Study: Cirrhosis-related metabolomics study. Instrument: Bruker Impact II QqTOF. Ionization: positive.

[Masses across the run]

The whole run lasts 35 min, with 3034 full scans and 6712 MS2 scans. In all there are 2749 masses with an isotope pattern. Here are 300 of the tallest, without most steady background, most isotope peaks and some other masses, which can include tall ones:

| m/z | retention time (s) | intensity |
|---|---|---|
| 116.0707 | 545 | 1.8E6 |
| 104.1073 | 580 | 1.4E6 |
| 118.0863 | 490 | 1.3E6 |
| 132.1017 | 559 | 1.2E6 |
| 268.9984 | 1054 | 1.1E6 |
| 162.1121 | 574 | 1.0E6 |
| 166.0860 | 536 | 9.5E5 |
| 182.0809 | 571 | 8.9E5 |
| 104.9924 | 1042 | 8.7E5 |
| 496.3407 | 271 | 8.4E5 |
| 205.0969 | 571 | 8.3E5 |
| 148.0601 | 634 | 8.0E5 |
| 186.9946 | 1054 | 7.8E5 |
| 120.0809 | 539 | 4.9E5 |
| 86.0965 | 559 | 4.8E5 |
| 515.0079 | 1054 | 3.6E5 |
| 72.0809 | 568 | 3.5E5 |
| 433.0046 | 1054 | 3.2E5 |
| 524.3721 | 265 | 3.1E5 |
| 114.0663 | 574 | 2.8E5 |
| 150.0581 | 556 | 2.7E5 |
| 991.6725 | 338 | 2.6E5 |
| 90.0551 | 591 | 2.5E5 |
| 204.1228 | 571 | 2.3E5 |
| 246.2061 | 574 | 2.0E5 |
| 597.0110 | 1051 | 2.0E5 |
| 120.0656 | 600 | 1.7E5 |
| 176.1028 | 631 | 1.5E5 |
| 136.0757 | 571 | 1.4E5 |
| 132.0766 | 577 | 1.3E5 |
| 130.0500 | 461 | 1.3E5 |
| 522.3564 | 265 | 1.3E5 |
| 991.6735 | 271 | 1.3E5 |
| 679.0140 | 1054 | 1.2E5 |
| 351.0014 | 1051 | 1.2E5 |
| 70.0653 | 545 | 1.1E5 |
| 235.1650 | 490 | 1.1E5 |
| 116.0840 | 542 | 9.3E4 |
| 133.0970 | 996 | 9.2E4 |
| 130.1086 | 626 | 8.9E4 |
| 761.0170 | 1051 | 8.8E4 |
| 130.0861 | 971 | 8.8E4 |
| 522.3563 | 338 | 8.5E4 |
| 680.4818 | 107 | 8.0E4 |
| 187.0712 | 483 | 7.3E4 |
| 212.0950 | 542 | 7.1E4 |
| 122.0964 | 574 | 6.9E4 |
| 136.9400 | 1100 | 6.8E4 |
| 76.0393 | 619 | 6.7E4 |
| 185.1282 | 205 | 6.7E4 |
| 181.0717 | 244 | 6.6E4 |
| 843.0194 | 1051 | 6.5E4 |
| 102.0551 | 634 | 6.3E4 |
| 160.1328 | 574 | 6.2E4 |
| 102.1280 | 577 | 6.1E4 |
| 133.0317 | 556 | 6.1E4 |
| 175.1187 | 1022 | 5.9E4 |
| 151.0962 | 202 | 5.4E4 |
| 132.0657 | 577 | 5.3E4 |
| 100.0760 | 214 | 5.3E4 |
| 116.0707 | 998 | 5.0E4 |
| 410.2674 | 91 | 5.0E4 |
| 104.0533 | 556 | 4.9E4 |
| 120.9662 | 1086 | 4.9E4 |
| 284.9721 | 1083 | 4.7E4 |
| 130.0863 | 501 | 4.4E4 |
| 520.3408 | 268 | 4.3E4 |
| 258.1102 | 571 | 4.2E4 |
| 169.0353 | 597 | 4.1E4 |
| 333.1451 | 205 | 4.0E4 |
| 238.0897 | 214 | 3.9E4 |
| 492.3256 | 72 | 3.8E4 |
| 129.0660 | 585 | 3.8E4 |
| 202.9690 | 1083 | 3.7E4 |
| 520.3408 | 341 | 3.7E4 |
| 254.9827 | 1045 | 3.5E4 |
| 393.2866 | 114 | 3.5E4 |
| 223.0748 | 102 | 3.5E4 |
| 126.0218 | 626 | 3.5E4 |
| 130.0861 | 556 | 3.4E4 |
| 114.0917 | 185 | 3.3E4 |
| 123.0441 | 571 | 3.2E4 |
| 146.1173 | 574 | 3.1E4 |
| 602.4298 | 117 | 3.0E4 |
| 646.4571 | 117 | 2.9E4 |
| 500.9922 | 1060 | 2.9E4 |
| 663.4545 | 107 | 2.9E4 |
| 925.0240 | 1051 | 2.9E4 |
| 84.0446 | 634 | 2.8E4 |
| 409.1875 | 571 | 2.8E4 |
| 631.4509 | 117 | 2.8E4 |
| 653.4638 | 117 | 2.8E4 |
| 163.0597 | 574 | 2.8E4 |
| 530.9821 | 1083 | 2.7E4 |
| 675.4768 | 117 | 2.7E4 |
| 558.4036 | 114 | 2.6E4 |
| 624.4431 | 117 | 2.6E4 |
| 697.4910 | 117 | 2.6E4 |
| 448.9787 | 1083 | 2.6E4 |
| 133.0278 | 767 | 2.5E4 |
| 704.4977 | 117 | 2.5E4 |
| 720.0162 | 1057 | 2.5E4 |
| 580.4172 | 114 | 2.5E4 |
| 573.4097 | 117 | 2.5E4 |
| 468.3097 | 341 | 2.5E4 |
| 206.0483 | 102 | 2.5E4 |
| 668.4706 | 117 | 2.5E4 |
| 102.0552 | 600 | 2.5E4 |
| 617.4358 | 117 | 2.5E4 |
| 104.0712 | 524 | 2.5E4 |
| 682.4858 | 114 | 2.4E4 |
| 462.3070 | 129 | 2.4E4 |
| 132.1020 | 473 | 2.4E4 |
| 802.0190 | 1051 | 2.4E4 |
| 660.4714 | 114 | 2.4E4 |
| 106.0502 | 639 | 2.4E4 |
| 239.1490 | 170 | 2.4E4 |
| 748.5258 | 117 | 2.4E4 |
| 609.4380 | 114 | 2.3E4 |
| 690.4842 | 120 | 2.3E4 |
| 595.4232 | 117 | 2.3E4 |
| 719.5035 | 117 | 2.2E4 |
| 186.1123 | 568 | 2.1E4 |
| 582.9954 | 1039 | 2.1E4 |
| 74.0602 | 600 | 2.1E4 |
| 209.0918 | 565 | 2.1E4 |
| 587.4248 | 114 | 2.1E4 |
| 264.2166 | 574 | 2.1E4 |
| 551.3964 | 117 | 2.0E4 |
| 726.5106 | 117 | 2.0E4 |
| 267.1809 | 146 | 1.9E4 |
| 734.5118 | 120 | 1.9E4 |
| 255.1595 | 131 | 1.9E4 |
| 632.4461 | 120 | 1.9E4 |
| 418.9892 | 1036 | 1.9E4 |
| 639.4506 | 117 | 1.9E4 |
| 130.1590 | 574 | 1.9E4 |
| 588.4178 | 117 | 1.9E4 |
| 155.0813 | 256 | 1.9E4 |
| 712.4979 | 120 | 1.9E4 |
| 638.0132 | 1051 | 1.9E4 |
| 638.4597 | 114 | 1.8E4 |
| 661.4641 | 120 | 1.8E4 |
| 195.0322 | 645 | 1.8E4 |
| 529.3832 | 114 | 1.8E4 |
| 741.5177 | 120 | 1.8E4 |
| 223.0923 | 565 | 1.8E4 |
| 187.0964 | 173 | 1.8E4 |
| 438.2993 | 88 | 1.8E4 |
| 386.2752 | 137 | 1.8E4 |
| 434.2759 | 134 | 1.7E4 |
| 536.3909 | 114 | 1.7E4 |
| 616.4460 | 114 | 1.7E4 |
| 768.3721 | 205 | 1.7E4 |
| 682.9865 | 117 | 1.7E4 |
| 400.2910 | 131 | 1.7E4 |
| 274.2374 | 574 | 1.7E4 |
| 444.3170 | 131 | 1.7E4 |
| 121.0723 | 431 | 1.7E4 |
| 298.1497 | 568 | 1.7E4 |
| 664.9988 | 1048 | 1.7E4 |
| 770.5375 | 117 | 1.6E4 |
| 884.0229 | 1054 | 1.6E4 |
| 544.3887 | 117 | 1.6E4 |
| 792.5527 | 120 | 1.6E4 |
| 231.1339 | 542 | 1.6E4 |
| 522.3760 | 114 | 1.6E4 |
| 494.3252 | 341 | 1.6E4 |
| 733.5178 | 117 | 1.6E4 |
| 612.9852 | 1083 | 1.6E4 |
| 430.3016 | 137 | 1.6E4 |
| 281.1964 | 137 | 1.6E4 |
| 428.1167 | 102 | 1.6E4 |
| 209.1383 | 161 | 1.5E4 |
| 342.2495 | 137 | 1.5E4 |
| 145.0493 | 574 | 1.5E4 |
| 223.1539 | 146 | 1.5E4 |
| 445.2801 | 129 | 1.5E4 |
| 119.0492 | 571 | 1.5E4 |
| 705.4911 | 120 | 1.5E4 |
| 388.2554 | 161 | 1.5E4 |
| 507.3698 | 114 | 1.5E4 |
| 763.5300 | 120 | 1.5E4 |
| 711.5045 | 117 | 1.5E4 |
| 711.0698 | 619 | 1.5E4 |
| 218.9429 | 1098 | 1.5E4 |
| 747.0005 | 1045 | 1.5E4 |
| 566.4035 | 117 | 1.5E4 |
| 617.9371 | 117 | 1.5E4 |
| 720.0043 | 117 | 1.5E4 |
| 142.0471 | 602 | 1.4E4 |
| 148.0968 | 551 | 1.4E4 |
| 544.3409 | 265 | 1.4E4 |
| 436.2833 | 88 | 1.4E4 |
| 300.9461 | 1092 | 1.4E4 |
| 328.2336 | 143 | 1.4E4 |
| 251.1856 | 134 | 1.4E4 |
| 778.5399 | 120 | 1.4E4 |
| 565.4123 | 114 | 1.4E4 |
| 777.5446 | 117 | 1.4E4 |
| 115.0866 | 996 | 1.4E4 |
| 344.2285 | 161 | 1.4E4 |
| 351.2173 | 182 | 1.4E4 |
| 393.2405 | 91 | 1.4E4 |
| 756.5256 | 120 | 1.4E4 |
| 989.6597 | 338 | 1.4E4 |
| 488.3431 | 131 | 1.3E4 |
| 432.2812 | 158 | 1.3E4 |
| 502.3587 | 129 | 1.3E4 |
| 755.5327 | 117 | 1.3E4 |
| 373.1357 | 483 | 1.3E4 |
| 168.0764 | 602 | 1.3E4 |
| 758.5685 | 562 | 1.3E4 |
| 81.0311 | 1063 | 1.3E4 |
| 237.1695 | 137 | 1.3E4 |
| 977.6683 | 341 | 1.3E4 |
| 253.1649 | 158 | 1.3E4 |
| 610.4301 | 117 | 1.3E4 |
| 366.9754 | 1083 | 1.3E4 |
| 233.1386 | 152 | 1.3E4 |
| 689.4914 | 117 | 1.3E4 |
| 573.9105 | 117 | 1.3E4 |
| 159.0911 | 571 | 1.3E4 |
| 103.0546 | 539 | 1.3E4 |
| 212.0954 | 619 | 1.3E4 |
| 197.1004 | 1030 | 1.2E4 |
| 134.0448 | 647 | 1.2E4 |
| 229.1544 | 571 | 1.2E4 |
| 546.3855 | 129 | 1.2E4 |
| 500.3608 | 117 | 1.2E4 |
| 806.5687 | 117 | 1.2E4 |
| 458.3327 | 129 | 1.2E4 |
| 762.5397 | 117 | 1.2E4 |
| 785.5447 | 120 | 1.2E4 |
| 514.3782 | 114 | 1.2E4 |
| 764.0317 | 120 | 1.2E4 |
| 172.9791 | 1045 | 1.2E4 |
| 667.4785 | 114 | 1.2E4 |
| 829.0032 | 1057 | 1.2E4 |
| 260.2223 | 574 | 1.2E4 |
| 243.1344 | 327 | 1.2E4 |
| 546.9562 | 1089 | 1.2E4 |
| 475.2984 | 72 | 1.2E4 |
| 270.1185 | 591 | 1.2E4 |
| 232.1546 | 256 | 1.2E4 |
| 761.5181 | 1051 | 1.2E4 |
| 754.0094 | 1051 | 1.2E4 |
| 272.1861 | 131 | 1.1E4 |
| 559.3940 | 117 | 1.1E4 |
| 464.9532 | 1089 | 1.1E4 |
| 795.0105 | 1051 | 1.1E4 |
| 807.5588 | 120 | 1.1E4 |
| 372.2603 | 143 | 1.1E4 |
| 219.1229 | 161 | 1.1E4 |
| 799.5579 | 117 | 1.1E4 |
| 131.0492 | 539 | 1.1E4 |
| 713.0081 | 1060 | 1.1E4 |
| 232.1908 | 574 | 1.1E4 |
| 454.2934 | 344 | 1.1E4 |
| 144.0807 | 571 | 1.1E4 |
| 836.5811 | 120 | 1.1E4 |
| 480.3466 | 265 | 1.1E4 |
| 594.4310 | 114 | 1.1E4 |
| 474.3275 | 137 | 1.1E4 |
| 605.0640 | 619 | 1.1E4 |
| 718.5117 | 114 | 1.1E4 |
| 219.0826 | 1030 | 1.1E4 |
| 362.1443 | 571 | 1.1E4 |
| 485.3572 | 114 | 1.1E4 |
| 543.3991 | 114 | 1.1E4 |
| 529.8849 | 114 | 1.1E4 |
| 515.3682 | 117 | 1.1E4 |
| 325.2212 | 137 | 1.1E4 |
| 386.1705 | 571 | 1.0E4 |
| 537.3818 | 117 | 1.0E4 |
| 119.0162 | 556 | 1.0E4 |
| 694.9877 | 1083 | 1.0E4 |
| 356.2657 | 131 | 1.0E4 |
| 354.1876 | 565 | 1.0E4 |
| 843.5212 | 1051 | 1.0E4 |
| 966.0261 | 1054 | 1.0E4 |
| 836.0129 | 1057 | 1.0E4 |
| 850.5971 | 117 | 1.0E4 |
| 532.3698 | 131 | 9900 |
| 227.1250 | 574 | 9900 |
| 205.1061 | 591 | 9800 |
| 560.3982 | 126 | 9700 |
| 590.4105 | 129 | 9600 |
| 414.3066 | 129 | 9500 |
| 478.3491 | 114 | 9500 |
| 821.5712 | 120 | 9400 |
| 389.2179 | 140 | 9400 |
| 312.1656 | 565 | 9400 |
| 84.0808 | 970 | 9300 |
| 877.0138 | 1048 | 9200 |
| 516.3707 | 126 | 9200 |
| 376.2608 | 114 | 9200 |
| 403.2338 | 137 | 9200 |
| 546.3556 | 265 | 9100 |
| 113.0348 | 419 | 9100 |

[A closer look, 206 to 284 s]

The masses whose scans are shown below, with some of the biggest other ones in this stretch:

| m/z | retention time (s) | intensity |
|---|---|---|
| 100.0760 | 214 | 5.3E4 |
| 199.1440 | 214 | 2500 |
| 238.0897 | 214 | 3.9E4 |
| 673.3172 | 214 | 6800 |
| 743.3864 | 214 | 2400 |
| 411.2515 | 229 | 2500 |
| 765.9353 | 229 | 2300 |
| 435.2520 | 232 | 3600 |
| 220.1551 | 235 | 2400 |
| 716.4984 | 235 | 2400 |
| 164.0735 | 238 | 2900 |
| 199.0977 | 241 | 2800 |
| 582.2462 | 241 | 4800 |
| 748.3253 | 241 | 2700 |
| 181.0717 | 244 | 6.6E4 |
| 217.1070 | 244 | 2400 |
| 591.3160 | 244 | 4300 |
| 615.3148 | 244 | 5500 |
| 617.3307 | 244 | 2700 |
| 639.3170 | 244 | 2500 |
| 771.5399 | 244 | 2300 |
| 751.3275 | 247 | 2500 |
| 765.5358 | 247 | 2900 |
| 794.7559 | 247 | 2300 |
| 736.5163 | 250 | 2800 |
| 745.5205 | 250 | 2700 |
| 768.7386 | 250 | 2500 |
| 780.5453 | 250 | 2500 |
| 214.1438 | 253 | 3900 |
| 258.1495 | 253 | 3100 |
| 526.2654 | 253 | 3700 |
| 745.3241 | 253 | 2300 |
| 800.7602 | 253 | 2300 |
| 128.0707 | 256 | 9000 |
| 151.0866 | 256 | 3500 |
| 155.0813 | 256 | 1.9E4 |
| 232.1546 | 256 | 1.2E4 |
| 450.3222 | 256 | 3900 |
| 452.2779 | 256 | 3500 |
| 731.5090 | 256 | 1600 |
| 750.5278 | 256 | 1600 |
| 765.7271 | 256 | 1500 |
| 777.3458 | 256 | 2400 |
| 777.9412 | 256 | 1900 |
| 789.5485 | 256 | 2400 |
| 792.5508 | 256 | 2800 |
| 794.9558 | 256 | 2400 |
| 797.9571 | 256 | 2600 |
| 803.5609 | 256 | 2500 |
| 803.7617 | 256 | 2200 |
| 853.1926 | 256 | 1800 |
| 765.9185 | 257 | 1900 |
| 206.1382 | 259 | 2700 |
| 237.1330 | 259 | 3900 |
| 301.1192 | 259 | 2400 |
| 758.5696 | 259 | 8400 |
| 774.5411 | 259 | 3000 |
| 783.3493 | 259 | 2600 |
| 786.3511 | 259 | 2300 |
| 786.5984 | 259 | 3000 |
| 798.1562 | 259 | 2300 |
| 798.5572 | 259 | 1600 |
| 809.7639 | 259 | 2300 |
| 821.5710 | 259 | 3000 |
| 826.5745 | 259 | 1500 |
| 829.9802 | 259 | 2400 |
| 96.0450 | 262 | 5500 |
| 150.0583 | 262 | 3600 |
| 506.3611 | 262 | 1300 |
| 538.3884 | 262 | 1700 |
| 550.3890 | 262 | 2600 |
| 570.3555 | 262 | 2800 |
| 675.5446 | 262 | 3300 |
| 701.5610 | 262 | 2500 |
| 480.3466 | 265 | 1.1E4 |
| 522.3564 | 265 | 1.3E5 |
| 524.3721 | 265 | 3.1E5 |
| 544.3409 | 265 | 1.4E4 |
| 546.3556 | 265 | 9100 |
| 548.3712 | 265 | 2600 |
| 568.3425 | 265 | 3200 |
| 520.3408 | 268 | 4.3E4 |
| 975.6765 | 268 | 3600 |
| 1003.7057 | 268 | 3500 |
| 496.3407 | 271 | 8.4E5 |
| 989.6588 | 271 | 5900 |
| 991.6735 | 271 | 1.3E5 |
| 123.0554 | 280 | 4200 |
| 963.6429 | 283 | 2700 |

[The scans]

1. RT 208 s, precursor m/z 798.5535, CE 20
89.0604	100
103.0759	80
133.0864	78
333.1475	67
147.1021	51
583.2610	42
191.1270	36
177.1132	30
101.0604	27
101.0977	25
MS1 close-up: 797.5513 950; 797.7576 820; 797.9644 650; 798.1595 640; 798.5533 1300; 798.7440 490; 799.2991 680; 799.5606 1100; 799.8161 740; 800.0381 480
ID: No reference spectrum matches. Formula: undetermined. Small ions: 89.0604 C4H9O2+. Often a marker: 89.0604 (polyethylene glycol unit); isomers are possible. The spectrum may be mixed.

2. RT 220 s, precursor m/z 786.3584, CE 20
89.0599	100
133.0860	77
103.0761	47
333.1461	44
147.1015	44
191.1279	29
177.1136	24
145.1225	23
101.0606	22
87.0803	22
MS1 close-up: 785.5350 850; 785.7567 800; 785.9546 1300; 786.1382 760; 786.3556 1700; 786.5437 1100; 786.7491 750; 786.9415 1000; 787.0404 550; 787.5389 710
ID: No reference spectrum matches. Formula: undetermined. Small ions: 89.0599 C4H9O2+. Often a marker: 89.0599 (polyethylene glycol unit); isomers are possible. The spectrum may be mixed.

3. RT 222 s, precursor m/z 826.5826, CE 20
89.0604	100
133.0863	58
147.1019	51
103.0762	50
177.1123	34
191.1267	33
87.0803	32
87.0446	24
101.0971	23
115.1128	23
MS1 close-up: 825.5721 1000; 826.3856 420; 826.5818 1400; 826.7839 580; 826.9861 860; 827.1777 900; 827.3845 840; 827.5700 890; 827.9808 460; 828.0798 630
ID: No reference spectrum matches. Formula: undetermined. Small ions: 89.0604 C4H9O2+, 87.0446 C4H7O2+. Often a marker: 89.0604 (polyethylene glycol unit); isomers are possible. The spectrum may be mixed.

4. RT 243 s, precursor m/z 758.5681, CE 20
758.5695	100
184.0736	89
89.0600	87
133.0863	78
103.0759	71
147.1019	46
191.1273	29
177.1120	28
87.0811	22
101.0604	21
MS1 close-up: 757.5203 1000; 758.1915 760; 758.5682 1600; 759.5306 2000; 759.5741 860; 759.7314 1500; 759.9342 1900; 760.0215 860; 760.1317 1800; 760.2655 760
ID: Best ion formula, uncertain: C42H81NO8P+. Estimated probability 0.69. The spectrum may be mixed.
Peak formulas, by exact mass:
  m/z 758.5695 C42H81NO8P+ (precursor)
  m/z 191.1273 C9H19O4+
  m/z 184.0736 C5H15NO4P+
  m/z 147.1019 C7H15O3+
  m/z 103.0759 C5H11O2+
  m/z 101.0604 C5H9O2+
  m/z 87.0811 C5H11O+

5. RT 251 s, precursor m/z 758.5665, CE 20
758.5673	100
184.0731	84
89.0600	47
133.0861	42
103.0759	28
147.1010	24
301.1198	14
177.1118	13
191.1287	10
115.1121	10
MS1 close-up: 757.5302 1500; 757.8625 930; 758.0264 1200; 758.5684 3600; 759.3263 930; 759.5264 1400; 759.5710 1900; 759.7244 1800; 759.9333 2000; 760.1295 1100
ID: Best ion formula, uncertain: C42H81NO8P+. Estimated probability 0.69. The spectrum may be mixed.
Peak formulas, by exact mass:
  m/z 758.5673 C42H81NO8P+ (precursor)
  m/z 191.1287 C9H19O4+
  m/z 184.0731 C5H15NO4P+
  m/z 147.1010 C7H15O3+
  m/z 115.1121 C7H15O+
  m/z 103.0759 C5H11O2+

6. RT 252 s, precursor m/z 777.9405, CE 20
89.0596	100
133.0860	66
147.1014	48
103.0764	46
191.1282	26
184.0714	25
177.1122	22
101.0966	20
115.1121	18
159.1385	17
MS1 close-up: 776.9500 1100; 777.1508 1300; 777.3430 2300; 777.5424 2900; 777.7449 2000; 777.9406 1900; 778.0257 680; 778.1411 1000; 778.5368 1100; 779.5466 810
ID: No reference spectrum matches. Formula: undetermined. Small ions: 89.0596 C4H9O2+. Often a marker: 89.0596 (polyethylene glycol unit); isomers are possible. The spectrum may be mixed.

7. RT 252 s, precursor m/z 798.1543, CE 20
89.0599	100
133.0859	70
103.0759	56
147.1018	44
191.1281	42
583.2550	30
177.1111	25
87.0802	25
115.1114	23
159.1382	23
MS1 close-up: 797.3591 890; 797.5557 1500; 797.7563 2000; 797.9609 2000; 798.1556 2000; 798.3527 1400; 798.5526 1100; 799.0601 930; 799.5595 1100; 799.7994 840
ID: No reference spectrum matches. Formula: undetermined. Small ions: 89.0599 C4H9O2+. Often a marker: 89.0599 (polyethylene glycol unit); isomers are possible. The spectrum may be mixed.

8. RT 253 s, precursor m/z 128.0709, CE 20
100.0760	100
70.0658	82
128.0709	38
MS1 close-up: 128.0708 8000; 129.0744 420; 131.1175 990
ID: Ion formula C6H10NO2+; adduct and structure open. May be an in-source fragment. Estimated probability 0.99.
Peak formulas, by exact mass:
  m/z 128.0709 C6H10NO2+ (precursor)
  m/z 100.0760 C5H10NO+
  m/z 70.0658 C4H8N+

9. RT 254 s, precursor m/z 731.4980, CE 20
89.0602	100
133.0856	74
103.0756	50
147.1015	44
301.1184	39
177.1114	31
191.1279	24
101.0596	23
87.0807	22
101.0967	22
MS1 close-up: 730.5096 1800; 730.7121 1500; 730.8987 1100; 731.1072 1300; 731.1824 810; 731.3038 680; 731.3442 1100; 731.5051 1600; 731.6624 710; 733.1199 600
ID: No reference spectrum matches. Formula: undetermined. Small ions: 89.0602 C4H9O2+. Often a marker: 89.0602 (polyethylene glycol unit); isomers are possible. The spectrum may be mixed.

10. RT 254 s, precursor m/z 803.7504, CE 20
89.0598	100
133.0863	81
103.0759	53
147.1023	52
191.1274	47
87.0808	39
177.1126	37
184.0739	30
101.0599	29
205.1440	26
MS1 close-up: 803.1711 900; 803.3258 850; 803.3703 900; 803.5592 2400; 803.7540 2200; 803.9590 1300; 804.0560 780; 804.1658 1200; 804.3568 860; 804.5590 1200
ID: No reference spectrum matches. Formula: undetermined. Small ions: 89.0598 C4H9O2+. Often a marker: 89.0598 (polyethylene glycol unit); isomers are possible. The spectrum may be mixed.

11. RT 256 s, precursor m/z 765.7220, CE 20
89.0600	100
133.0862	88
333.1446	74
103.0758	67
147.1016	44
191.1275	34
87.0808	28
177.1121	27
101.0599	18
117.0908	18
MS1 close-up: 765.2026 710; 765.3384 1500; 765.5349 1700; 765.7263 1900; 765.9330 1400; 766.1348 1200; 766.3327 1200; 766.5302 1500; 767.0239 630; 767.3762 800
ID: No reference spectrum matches. Formula: undetermined. Small ions: 89.0600 C4H9O2+. Often a marker: 89.0600 (polyethylene glycol unit); isomers are possible. The spectrum may be mixed.

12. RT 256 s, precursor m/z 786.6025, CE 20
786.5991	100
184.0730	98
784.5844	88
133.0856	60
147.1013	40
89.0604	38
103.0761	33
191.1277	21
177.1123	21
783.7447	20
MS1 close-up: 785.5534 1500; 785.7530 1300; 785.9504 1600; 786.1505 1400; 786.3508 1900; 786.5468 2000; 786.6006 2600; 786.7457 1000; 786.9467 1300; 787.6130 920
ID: Best ion formula, uncertain: C44H85NO8P+. Estimated probability 0.76. The spectrum may be mixed.
Peak formulas, by exact mass:
  m/z 786.5991 C44H85NO8P+ (precursor)
  m/z 191.1277 C9H19O4+
  m/z 184.0730 C5H15NO4P+
  m/z 147.1013 C7H15O3+
  m/z 103.0761 C5H11O2+

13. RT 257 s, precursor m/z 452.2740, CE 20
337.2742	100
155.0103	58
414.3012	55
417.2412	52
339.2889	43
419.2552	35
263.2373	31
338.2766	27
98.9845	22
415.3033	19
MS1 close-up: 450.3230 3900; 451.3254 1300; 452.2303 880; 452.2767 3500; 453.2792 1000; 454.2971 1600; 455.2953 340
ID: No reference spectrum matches. Formula: undetermined. Neutral losses: H2O + NH3 to 417.2412.

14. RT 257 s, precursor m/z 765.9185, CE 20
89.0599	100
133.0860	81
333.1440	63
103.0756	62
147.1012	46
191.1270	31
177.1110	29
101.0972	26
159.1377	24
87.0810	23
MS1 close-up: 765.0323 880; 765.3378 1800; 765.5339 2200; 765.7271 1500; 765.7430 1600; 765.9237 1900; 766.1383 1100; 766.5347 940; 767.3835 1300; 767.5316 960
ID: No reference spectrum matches. Formula: undetermined. Small ions: 89.0599 C4H9O2+. Often a marker: 89.0599 (polyethylene glycol unit); isomers are possible. The spectrum may be mixed.

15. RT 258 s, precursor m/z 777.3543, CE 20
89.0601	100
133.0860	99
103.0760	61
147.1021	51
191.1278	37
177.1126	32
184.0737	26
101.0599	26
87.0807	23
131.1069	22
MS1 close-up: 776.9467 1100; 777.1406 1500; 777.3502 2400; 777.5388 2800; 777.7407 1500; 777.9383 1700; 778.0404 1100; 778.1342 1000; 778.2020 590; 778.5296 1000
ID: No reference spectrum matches. Formula: undetermined. Small ions: 89.0601 C4H9O2+. Often a marker: 89.0601 (polyethylene glycol unit); isomers are possible. The spectrum may be mixed.

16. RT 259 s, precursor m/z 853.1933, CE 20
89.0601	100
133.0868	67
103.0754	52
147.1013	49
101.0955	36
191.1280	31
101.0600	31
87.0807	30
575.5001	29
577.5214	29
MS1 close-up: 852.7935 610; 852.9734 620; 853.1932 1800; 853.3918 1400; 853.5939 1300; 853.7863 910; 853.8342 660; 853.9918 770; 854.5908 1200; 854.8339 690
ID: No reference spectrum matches. Formula: undetermined. Small ions: 89.0601 C4H9O2+. Often a marker: 89.0601 (polyethylene glycol unit); isomers are possible. The spectrum may be mixed.

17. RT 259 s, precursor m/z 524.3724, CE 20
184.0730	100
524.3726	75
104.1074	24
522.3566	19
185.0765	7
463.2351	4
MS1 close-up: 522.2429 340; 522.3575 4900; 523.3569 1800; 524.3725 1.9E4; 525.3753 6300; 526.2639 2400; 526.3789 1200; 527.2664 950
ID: lysophosphatidylcholine; LPC 18:0; C26H54NO7P; [M+H]+. Branching and the place of the chain on the backbone are not determined.
Peak formulas, by exact mass:
  m/z 524.3726 C26H55NO7P+ (precursor)
  m/z 184.0730 C5H15NO4P+
  m/z 104.1074 C5H14NO+

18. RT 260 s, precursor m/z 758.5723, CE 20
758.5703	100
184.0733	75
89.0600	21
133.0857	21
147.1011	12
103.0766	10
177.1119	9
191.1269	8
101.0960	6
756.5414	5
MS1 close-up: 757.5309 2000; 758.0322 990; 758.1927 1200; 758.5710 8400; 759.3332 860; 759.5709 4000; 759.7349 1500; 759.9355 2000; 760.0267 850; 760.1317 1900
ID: phosphatidylcholine; PC 34:2; C42H80NO8P; [M+H]+. Only the total of carbons and double bonds is known.
Peak formulas, by exact mass:
  m/z 758.5703 C42H81NO8P+ (precursor)
  m/z 191.1269 C9H19O4+
  m/z 184.0733 C5H15NO4P+
  m/z 147.1011 C7H15O3+
  m/z 103.0766 C5H11O2+
  m/z 101.0960 C6H13O+

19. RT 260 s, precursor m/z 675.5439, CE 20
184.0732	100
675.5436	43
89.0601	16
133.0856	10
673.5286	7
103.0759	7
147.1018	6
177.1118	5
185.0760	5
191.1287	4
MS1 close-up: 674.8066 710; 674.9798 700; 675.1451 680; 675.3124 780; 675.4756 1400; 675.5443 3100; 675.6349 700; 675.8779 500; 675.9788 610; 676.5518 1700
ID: Likely the lipid SM 32:1;O2 (C37H75N2O6P, [M+H]+). Estimated probability 0.79. The spectrum may be mixed.
Peak formulas, by exact mass:
  m/z 675.5436 C37H76N2O6P+ (precursor)
  m/z 184.0732 C5H15NO4P+
  m/z 147.1018 C7H15O3+
  m/z 103.0759 C5H11O2+

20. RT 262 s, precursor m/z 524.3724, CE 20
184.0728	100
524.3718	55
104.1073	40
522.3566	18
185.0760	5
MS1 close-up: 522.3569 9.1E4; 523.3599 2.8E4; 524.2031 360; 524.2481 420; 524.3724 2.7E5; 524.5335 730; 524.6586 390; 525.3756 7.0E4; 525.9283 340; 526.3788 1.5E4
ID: Level 3: LPC 18:0 | C26H54NO7P | [M+H]+.
Peak formulas, by exact mass:
  m/z 524.3718 C26H55NO7P+ (precursor)
  m/z 184.0728 C5H15NO4P+
  m/z 104.1073 C5H14NO+

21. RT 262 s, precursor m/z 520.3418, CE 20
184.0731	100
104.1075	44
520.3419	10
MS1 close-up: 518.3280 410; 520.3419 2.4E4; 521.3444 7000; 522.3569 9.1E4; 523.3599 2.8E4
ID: LPC 18:2, C26H50NO7P, [M+H]+; lysophosphatidylcholine by its class-specific fragments.
Peak formulas, by exact mass:
  m/z 520.3419 C26H51NO7P+ (precursor)
  m/z 184.0731 C5H15NO4P+
  m/z 104.1075 C5H14NO+

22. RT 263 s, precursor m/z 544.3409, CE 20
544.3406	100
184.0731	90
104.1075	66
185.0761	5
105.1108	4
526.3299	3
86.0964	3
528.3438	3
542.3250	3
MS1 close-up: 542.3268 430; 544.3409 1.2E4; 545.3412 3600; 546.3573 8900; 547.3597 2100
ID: Likely the lipid LPC 20:4 (C28H50NO7P, [M+H]+). Estimated probability 0.88.
Peak formulas, by exact mass:
  m/z 544.3406 C28H51NO7P+ (precursor)
  m/z 184.0731 C5H15NO4P+
  m/z 104.1075 C5H14NO+

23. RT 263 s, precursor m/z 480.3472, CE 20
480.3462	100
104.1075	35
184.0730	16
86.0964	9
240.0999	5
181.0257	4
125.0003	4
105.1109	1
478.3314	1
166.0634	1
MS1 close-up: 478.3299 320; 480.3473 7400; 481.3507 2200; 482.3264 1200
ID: Ion formula C24H51NO6P+; adduct and structure open. Estimated probability 1.00.
Peak formulas, by exact mass:
  m/z 480.3462 C24H51NO6P+ (precursor)
  m/z 184.0730 C5H15NO4P+
  m/z 181.0257 C5H10O5P+
  m/z 125.0003 C2H6O4P+
  m/z 104.1075 C5H14NO+
  m/z 86.0964 C5H12N+

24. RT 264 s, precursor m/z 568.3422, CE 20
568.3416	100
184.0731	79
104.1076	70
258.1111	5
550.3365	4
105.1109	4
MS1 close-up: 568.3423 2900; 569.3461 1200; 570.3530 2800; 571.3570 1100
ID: Lipid LPC 22:6 (C30H50NO7P, [M+H]+); chains and positions are not fixed. Estimated probability 0.97.
Peak formulas, by exact mass:
  m/z 568.3416 C30H51NO7P+ (precursor)
  m/z 550.3365 C30H49NO6P+
  m/z 184.0731 C5H15NO4P+
  m/z 104.1076 C5H14NO+

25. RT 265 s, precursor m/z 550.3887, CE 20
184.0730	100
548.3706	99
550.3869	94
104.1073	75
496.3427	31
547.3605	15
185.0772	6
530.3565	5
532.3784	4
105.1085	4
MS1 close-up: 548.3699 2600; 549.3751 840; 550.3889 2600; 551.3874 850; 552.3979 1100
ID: Lipid: LPC 20:1 (C28H56NO7P, [M+H]+).
Peak formulas, by exact mass:
  m/z 550.3869 C28H57NO7P+ (precursor)
  m/z 532.3784 C28H55NO6P+
  m/z 496.3427 C24H51NO7P+
  m/z 184.0730 C5H15NO4P+
  m/z 104.1073 C5H14NO+

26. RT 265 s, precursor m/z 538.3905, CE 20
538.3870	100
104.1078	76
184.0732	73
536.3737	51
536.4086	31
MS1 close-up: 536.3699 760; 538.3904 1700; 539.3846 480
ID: Tentatively the lipid LPC 19:0 (C27H56NO7P, [M+H]+). Estimated probability 0.52.
Peak formulas, by exact mass:
  m/z 538.3870 C27H57NO7P+ (precursor)
  m/z 184.0732 C5H15NO4P+
  m/z 104.1078 C5H14NO+

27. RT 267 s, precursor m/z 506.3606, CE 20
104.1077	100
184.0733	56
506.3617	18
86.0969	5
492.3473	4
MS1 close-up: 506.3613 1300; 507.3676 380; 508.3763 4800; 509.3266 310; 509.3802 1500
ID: Comes out with scan 17, and the two masses fit one molecule, C26H54NO7P, as [M+H]+ there and [M+H-H2O]+ here. Without that clue: Lipid LPC O-18:2 (C26H52NO6P, [M+H]+); chains and positions are not fixed. Estimated probability 0.92.
Peak formulas, by exact mass:
  m/z 506.3617 C26H53NO6P+ (precursor)
  m/z 492.3473 C25H51NO6P+
  m/z 184.0733 C5H15NO4P+
  m/z 104.1077 C5H14NO+
  m/z 86.0969 C5H12N+

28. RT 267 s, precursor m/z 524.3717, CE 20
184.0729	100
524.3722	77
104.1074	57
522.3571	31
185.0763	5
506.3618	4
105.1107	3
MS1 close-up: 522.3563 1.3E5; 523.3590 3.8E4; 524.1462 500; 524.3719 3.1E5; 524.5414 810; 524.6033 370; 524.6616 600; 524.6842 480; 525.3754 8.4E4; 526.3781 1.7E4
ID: Fragments are those of a lysophosphatidylcholine. Mass fits LPC 18:0, C26H54NO7P, as [M+H]+.
Peak formulas, by exact mass:
  m/z 524.3722 C26H55NO7P+ (precursor)
  m/z 184.0729 C5H15NO4P+
  m/z 104.1074 C5H14NO+

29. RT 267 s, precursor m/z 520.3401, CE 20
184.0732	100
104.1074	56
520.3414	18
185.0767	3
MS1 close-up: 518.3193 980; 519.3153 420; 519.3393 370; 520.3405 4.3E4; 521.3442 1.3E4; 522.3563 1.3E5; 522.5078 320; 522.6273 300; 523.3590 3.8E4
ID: [M+H]+ of LPC 18:2, C26H50NO7P (rule-based lipid annotation).
Peak formulas, by exact mass:
  m/z 520.3414 C26H51NO7P+ (precursor)
  m/z 184.0732 C5H15NO4P+
  m/z 104.1074 C5H14NO+

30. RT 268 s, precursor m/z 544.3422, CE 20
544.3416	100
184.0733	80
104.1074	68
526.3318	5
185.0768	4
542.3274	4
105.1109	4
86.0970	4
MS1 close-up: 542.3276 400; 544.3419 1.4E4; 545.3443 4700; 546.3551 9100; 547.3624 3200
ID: Ion formula C26H52NNaO7P+; adduct and structure open. This ion alone may not settle the call. Estimated probability 0.98.
Peak formulas, by exact mass:
  m/z 544.3416 C26H52NNaO7P+ (precursor)
  m/z 526.3318 C26H50NNaO6P+
  m/z 104.1074 C5H14NO+
  m/z 86.0970 C5H12N+

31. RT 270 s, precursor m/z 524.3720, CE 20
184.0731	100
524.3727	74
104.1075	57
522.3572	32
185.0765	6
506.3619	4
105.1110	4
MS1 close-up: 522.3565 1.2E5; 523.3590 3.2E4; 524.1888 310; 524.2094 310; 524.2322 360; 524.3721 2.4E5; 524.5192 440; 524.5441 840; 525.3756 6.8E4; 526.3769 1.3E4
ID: [M+H]+ of LPC 18:0, C26H54NO7P (rule-based lipid annotation).
Peak formulas, by exact mass:
  m/z 524.3727 C26H55NO7P+ (precursor)
  m/z 184.0731 C5H15NO4P+
  m/z 104.1075 C5H14NO+

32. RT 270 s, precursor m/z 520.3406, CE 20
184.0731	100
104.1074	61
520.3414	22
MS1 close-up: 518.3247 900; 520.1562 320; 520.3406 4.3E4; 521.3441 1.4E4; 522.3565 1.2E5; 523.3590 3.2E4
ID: Lipid: LPC 18:2 (C26H50NO7P, [M+H]+).
Peak formulas, by exact mass:
  m/z 520.3414 C26H51NO7P+ (precursor)
  m/z 184.0731 C5H15NO4P+
  m/z 104.1074 C5H14NO+

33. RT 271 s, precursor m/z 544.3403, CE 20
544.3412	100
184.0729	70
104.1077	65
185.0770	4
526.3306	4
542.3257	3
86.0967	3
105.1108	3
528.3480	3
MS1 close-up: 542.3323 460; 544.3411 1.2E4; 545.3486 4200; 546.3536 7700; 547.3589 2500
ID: Ion formula C26H52NNaO7P+; adduct and structure open. Estimated probability 0.98. Likely class: Glycerophospholipids. This ion alone may not settle the call.
Peak formulas, by exact mass:
  m/z 544.3412 C26H52NNaO7P+ (precursor)
  m/z 526.3306 C26H50NNaO6P+
  m/z 104.1077 C5H14NO+
  m/z 86.0967 C5H12N+

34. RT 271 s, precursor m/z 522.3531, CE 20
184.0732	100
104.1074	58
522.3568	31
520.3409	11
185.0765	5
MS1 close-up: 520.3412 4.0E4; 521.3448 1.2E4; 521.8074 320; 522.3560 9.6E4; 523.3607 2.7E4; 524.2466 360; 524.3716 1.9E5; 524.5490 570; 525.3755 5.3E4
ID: Level 3: LPC 18:1 | C26H52NO7P | [M+H]+.
Peak formulas, by exact mass:
  m/z 522.3568 C26H53NO7P+ (precursor)
  m/z 184.0732 C5H15NO4P+
  m/z 104.1074 C5H14NO+

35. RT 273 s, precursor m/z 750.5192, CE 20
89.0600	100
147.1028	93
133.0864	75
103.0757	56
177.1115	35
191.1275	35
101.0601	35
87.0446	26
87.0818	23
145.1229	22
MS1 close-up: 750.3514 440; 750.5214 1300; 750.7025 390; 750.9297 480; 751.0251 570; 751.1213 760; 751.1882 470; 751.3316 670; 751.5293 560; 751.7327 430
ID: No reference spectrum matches. Formula candidates: C42H72NO10+ 0.13; C39H77NO10P+ 0.08. Small ions: 89.0600 C4H9O2+, 87.0446 C4H7O2+. Often a marker: 89.0600 (polyethylene glycol unit); isomers are possible. The spectrum may be mixed.

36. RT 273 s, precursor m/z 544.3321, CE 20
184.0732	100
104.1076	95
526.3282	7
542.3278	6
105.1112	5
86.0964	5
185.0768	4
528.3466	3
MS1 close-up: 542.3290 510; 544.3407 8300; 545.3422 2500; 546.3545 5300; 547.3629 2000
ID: Appears at about the same time as scan 34, and the two masses fit one molecule, C26H52NO7P, as [M+H]+ there and [M+Na]+ here. So this ion is probably C26H52NNaO7P+.
Peak formulas, by exact mass:
  m/z 526.3282 C26H50NNaO6P+
  m/z 104.1076 C5H14NO+
  m/z 86.0964 C5H12N+

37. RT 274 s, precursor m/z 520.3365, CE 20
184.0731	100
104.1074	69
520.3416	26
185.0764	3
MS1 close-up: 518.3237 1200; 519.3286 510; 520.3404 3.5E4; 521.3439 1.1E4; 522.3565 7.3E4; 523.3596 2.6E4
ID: Lipid LPC 18:2 (C26H50NO7P, [M+H]+), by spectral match. Class: lysophosphatidylcholine.
Peak formulas, by exact mass:
  m/z 520.3416 C26H51NO7P+ (precursor)
  m/z 184.0731 C5H15NO4P+
  m/z 104.1074 C5H14NO+

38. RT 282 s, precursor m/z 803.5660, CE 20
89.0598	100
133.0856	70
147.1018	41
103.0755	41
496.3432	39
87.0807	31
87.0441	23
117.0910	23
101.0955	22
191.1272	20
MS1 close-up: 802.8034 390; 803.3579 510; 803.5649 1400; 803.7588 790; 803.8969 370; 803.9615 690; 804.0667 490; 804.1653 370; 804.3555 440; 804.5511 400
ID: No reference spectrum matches. Formula: undetermined. Small ions: 89.0598 C4H9O2+, 87.0441 C4H7O2+. Often a marker: 89.0598 (polyethylene glycol unit); isomers are possible. The spectrum may be mixed.

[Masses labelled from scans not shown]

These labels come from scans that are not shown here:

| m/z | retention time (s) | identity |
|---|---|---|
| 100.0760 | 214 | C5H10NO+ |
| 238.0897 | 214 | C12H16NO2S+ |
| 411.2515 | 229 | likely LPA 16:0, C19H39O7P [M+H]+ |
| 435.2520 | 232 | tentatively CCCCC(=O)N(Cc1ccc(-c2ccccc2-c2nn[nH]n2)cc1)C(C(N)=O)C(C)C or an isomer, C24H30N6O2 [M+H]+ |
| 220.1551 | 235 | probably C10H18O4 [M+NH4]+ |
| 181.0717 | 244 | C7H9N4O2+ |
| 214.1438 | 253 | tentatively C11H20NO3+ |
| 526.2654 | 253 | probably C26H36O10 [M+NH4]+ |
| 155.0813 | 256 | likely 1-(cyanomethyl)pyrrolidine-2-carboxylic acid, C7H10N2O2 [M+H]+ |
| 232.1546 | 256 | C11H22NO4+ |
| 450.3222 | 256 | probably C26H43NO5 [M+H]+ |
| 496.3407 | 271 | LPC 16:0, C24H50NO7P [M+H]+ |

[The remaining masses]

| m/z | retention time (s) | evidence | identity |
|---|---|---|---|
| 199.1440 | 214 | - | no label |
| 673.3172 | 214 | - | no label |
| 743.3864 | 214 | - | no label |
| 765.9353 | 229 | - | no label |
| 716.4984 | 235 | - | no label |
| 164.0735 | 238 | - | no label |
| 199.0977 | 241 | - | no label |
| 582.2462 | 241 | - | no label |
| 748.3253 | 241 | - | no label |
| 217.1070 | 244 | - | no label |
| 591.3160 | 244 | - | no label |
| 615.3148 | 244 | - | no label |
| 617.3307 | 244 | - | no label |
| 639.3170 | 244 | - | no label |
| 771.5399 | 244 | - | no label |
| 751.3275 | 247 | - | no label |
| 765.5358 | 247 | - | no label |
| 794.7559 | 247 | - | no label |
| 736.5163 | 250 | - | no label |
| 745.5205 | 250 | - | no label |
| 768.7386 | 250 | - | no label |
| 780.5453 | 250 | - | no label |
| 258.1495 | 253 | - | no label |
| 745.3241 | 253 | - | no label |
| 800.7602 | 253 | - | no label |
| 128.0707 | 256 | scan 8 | C6H10NO2+ |
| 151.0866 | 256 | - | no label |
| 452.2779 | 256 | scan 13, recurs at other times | no label (perhaps background, or a peak's tail) |
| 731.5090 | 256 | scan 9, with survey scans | probably an isotope peak of 731.0100 |
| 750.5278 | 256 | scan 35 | no label |
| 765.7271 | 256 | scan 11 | no label |
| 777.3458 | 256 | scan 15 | no label |
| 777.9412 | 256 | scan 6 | no label |
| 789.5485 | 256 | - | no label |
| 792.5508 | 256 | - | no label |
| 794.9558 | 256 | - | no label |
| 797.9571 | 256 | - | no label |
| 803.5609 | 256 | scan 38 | no label |
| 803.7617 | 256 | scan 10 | no label |
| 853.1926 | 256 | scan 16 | no label |
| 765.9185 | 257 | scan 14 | no label |
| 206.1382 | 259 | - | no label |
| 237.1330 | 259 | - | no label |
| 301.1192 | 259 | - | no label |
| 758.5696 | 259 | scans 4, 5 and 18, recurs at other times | PC 34:2, C42H80NO8P [M+H]+ (perhaps background, or a peak's tail) |
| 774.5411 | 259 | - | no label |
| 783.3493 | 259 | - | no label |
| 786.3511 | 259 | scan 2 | no label |
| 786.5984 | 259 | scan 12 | tentatively C44H85NO8P+ (the spectrum may be mixed) |
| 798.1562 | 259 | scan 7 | no label |
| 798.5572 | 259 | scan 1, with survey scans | probably an isotope peak of 797.5558 |
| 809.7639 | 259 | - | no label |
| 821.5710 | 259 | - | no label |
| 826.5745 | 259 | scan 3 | no label |
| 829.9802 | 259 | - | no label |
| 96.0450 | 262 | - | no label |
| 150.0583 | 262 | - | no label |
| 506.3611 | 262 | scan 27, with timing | LPC O-18:2, C26H52NO6P [M+H]+, though it may just be [M+H-H2O]+ of the molecule that gives 524.3721 (LPC 18:0) |
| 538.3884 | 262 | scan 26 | tentatively LPC 19:0, C27H56NO7P [M+H]+ |
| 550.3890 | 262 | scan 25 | LPC 20:1, C28H56NO7P [M+H]+ |
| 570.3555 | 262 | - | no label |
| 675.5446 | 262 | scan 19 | likely SM 32:1;O2, C37H75N2O6P [M+H]+ (the spectrum may be mixed) |
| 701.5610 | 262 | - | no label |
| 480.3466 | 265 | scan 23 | C24H51NO6P+ |
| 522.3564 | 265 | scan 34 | LPC 18:1, C26H52NO7P [M+H]+ |
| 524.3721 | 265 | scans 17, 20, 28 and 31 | LPC 18:0, C26H54NO7P [M+H]+ |
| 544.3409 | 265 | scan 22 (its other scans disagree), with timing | likely LPC 20:4, C28H50NO7P [M+H]+, though it may just be [M+Na]+ of the molecule that gives 522.3564 (LPC 18:1) |
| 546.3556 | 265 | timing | probably [M+Na]+ of the molecule that gives 524.3721 (LPC 18:0) |
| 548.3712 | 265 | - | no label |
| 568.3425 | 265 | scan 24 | LPC 22:6, C30H50NO7P [M+H]+ |
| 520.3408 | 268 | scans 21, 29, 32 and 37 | LPC 18:2, C26H50NO7P [M+H]+ |
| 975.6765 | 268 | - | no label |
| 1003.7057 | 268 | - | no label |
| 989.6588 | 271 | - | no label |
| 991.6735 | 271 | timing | probably [2M+H]+ of the molecule that gives 496.3407 (LPC 16:0) |
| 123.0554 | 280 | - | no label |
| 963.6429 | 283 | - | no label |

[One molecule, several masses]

- At 265 s, 2 masses probably come from one molecule, LPC 18:0 (C26H54NO7P): 524.3721 [M+H]+ and 546.3556 [M+Na]+.
- At 271 s, 2 masses probably come from one molecule, LPC 16:0 (C24H50NO7P): 496.3407 [M+H]+ and 991.6735 [2M+H]+.